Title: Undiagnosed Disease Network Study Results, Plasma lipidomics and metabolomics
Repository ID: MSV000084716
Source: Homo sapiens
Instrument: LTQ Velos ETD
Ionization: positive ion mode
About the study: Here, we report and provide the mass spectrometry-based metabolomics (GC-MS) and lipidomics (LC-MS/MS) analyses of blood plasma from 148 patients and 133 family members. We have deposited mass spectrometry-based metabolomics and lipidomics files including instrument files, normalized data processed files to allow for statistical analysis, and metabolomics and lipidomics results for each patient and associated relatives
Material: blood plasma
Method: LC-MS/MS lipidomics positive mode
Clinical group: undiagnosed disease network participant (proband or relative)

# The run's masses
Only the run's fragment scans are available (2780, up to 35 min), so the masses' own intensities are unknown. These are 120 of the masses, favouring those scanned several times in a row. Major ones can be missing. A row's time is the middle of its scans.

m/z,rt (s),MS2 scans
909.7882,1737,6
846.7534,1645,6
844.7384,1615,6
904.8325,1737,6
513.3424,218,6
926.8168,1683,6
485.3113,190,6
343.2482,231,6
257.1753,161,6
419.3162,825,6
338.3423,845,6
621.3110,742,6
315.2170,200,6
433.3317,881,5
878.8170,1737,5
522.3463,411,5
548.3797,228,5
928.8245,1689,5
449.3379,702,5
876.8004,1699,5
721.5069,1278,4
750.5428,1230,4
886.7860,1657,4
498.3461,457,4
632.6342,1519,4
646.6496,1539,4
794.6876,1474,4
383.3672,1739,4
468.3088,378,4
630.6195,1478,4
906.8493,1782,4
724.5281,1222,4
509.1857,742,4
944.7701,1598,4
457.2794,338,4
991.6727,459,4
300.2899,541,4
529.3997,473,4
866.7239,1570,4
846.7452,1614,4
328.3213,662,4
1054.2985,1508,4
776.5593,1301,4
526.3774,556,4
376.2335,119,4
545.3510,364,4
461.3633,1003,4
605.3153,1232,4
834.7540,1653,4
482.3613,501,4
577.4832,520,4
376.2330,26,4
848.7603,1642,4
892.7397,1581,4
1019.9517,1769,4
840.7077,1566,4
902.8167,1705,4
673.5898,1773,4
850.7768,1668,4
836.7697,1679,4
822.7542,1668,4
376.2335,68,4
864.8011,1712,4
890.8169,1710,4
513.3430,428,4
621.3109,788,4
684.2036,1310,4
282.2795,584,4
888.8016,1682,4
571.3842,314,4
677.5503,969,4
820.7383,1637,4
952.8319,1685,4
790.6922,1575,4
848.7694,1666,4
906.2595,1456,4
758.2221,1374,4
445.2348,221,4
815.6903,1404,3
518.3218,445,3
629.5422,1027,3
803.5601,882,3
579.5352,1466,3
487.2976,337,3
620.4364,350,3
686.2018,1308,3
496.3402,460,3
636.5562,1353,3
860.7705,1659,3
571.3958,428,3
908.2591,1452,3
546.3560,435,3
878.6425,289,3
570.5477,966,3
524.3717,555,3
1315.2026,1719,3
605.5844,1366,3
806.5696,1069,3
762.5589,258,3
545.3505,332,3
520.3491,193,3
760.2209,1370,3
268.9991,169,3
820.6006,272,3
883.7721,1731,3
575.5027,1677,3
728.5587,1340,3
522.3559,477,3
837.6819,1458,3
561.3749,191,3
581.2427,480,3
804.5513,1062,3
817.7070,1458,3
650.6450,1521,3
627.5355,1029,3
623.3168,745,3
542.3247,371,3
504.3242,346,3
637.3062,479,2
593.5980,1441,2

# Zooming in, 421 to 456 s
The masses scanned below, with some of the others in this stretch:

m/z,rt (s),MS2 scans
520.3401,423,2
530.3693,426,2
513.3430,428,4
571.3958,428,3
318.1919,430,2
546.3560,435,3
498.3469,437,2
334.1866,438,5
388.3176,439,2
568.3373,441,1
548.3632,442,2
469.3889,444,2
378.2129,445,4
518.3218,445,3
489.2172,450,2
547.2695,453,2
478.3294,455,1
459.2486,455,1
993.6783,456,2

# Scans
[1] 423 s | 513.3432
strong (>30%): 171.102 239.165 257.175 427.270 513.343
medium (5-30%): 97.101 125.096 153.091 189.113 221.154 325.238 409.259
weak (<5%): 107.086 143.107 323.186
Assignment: Ion formula probably C28H49O8+.
Assigned peaks:
- 513.343 precursor
- 427.270 C23H39O7+
- 409.259 C23H37O6+
- 325.238 C19H33O4+
- 323.186 C18H27O5+
- 257.175 C14H25O4+
- 239.165 C14H23O3+
- 221.154 C14H21O2+
- 189.113 C9H17O4+
- 171.102 C9H15O3+
- 153.091 C9H13O2+
- 143.107 C8H15O2+
- 125.096 C8H13O+
- 107.086 C8H11+
- 97.101 C7H13+

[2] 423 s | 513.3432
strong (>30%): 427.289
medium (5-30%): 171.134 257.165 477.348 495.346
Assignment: Ion formula probably C28H49O8+. A better scan would help confirm this. Some main peaks are unassigned, so the spectrum may be mixed.

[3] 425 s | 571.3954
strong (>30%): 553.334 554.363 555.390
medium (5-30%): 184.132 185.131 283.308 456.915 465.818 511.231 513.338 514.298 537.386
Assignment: Ion formula probably C30H55N2O8+. Another ion of the same compound would help confirm this.

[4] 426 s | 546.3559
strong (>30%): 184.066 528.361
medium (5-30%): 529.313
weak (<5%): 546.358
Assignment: Ion formula probably C28H53NO7P+. A better scan would help confirm this.

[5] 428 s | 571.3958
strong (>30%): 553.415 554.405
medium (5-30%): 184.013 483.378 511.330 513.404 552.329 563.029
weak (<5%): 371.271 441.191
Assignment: Ion formula probably C30H55N2O8+. Another ion of the same compound would help confirm this. Some main peaks are unassigned, so the spectrum may be mixed.

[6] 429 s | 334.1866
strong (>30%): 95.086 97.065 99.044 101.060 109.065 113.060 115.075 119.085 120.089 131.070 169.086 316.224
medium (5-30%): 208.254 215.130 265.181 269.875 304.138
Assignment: The ion is C15H28NO7+. A better scan would help confirm this.
Assigned peaks:
- 304.138 C13H22NO7+
- 215.130 C14H17NO+•
- 169.086 C9H13O3+
- 131.070 C6H11O3+
- 119.085 C9H11+
- 115.075 C6H11O2+
- 113.060 C6H9O2+
- 109.065 C7H9O+
- 101.060 C5H9O2+
- 99.044 C5H7O2+
- 97.065 C6H9O+
- 95.086 C7H11+

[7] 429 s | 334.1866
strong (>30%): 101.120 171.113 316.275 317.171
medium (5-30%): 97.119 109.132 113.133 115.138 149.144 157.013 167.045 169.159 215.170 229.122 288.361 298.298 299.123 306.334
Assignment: Ion formula probably C15H28NO7+. A better scan would help confirm this.

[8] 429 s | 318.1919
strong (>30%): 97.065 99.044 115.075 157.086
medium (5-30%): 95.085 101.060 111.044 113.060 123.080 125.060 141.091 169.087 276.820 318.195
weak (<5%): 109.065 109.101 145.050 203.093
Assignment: Ion C15H28NO6+, likely [M+NH4]+ of C15H24O6; structure open.
Candidates for C15H24O6 [M+NH4]+, with the chance of each:
- 11% CC=COC1C(C2COC(C)(C)O2)OC2OC(C)(C)OC21
- 89% other
Assigned peaks:
- 203.093 C9H15O5+
- 169.087 C9H13O3+
- 157.086 C8H13O3+
- 145.050 C6H9O4+
- 141.091 C8H13O2+
- 125.060 C7H9O2+
- 123.080 C8H11O+
- 115.075 C6H11O2+
- 113.060 C6H9O2+
- 111.044 C6H7O2+
- 109.101 C8H13+
- 109.065 C7H9O+
- 101.060 C5H9O2+
- 99.044 C5H7O2+
- 97.065 C6H9O+
- 95.085 C7H11+

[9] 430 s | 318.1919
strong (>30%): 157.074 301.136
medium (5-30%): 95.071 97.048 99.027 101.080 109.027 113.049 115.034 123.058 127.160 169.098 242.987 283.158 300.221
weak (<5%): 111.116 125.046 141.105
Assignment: The ion is C15H28NO6+. A better scan would help confirm this.

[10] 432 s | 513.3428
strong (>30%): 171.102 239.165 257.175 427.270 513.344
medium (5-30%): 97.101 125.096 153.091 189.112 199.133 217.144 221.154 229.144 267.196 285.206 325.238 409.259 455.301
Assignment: Ion formula probably C28H49O8+.
Assigned peaks:
- 513.344 precursor
- 455.301 C25H43O7+
- 427.270 C23H39O7+
- 409.259 C23H37O6+
- 325.238 C19H33O4+
- 285.206 C16H29O4+
- 267.196 C16H27O3+
- 257.175 C14H25O4+
- 239.165 C14H23O3+
- 229.144 C12H21O4+
- 221.154 C14H21O2+
- 217.144 C11H21O4+
- 199.133 C11H19O3+
- 189.112 C9H17O4+
- 171.102 C9H15O3+
- 153.091 C9H13O2+
- 125.096 C8H13O+
- 97.101 C7H13+

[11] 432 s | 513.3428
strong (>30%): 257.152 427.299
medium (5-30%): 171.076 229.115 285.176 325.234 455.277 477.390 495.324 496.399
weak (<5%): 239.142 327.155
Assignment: Ion formula probably C28H49O8+. A better scan would help confirm this. Some main peaks are unassigned, so the spectrum may be mixed.

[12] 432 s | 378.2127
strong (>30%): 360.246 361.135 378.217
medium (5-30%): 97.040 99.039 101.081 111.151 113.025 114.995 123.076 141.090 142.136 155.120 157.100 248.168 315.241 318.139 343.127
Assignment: By mass alone: 97.040 C4H5N2O+. No formula scored well. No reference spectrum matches.

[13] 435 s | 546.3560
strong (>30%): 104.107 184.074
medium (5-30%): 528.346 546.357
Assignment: [M+H]+ of LPC 20:3, C28H52NO7P (rule-based lipid annotation).
Assigned peaks:
- 546.357 precursor
- 528.346 C28H51NO6P+
- 184.074 C5H15NO4P+
- 104.107 C5H14NO+

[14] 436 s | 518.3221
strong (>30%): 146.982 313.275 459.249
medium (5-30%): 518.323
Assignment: A weak lead: LPC 16:0, C24H50NO7P, [M+Na]+.
Assigned peaks:
- 518.323 precursor
- 459.249 C21H41NaO7P+
- 313.275 C19H37O3+
- 146.982 C2H5NaO4P+

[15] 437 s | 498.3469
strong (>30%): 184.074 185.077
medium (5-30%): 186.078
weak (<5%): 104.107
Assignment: The ion is C24H51NO7P+. Likely class: Glycerophospholipids. The selected precursor is its M+2 isotope peak.

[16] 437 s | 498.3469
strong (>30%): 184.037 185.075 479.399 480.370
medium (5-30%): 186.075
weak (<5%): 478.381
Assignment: Ion formula probably C24H51NO7P+. The selected precursor is its M+2 isotope peak.

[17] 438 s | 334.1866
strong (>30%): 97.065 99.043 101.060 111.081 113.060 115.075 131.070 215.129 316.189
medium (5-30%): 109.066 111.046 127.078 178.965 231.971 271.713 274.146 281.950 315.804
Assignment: Ion C15H28NO7+, likely [M+NH4]+ of C15H24O7; structure open. A better scan would help confirm this.
Assigned peaks:
- 215.129 C11H19O4+
- 131.070 C6H11O3+
- 115.075 C6H11O2+
- 113.060 C6H9O2+
- 111.081 C7H11O+
- 109.066 C7H9O+
- 101.060 C5H9O2+
- 99.043 C5H7O2+
- 97.065 C6H9O+

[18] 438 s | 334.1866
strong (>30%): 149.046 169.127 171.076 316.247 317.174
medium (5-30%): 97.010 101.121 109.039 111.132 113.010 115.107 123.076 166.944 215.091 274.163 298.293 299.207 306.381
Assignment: The ion is C15H28NO7+. A better scan would help confirm this.

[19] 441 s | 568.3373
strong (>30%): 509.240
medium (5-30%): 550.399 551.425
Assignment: Ion formula probably C28H52NNaO7P+. A better scan would help confirm this. Some main peaks are unassigned, so the spectrum may be mixed.

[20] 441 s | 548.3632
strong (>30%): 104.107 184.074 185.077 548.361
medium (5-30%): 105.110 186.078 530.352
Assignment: A weak lead: LPC 20:3, C28H52NO7P, [M+H]+. The selected precursor is its M+2 isotope peak.

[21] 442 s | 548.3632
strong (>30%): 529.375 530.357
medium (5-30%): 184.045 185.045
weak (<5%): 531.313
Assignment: Ion formula probably C28H53NO7P+. The selected precursor is its M+2 isotope peak.

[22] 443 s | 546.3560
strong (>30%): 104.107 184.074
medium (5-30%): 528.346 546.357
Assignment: LPC 20:3, C28H52NO7P, [M+H]+; lysophosphatidylcholine by its class-specific fragments.
Assigned peaks:
- 546.357 precursor
- 528.346 C28H51NO6P+
- 184.074 C5H15NO4P+
- 104.107 C5H14NO+

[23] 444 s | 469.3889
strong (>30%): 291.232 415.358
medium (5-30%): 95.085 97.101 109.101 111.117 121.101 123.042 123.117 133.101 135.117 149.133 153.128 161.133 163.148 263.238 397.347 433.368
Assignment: Ion C28H53O5+, likely [M+H]+ of C28H52O5; structure open.
Assigned peaks:
- 433.368 C28H49O3+
- 415.358 C28H47O2+
- 397.347 C28H45O+
- 263.238 C18H31O+
- 163.148 C12H19+
- 161.133 C12H17+
- 153.128 C10H17O+
- 149.133 C11H17+
- 135.117 C10H15+
- 133.101 C10H13+
- 123.117 C9H15+
- 121.101 C9H13+
- 111.117 C8H15+
- 109.101 C8H13+
- 97.101 C7H13+
- 95.085 C7H11+

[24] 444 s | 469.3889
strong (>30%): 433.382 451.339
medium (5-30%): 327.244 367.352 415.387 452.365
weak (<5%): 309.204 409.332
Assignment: Ion formula probably C28H53O5+. A better scan would help confirm this. Some main peaks are unassigned, so the spectrum may be mixed.

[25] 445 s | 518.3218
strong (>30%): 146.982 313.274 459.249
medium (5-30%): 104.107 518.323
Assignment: A weak lead: LPC 16:0, C24H50NO7P, [M+Na]+.
Assigned peaks:
- 518.323 precursor
- 459.249 C21H41NaO7P+
- 313.274 C19H37O3+
- 146.982 C2H5NaO4P+
- 104.107 C5H14NO+

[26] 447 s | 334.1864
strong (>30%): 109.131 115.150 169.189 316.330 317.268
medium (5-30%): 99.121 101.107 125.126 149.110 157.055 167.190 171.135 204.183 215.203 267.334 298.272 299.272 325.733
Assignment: The ion is C15H28NO7+. A better scan would help confirm this.

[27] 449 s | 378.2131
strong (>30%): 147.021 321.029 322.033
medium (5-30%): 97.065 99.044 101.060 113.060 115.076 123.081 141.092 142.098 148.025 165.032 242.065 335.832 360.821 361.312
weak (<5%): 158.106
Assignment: By mass alone: 141.092 C8H13O2+, 123.081 C8H11O+, 115.076 C6H11O2+, 113.060 C6H9O2+, 101.060 C5H9O2+. No formula scored well. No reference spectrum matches.

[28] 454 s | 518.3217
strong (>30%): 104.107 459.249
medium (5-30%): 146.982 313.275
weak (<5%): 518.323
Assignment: Likely the lipid LPC 16:0 (C24H50NO7P, [M+Na]+).
Assigned peaks:
- 518.323 precursor
- 459.249 C21H41NaO7P+
- 313.275 C19H37O3+
- 146.982 C2H5NaO4P+
- 104.107 C5H14NO+

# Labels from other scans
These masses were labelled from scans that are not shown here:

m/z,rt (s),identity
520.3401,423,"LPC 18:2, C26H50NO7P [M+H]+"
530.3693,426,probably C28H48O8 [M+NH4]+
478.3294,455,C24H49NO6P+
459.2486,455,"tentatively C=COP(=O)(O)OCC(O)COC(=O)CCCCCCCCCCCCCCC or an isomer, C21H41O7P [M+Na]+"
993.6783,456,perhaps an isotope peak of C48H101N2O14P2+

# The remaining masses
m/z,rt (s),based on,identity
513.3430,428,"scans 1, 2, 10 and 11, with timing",probably [M+H]+ of the molecule that gives 530.3693 (C28H48O8)
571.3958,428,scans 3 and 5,tentatively C30H55N2O8+
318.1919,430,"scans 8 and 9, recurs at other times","probably C15H24O6 [M+NH4]+ (perhaps background, or a peak's tail)"
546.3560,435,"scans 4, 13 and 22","LPC 20:3, C28H52NO7P [M+H]+"
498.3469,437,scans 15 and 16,perhaps an isotope peak of C24H51NO7P+
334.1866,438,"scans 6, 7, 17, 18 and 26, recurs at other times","probably C15H24O7 [M+NH4]+ (perhaps background, or a peak's tail)"
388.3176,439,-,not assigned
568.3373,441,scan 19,tentatively C28H52NNaO7P+ (the spectrum may be mixed)
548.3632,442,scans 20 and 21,perhaps an isotope peak of C28H53NO7P+
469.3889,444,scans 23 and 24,probably C28H52O5 [M+H]+
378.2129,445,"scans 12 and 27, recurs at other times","not assigned (perhaps background, or a peak's tail)"
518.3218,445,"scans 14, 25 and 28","likely LPC 16:0, C24H50NO7P [M+Na]+"
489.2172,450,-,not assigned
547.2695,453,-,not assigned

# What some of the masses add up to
- At 426 s, 2 masses probably come from one molecule, C28H48O8: 530.3693 [M+NH4]+ and 513.3430 [M+H]+.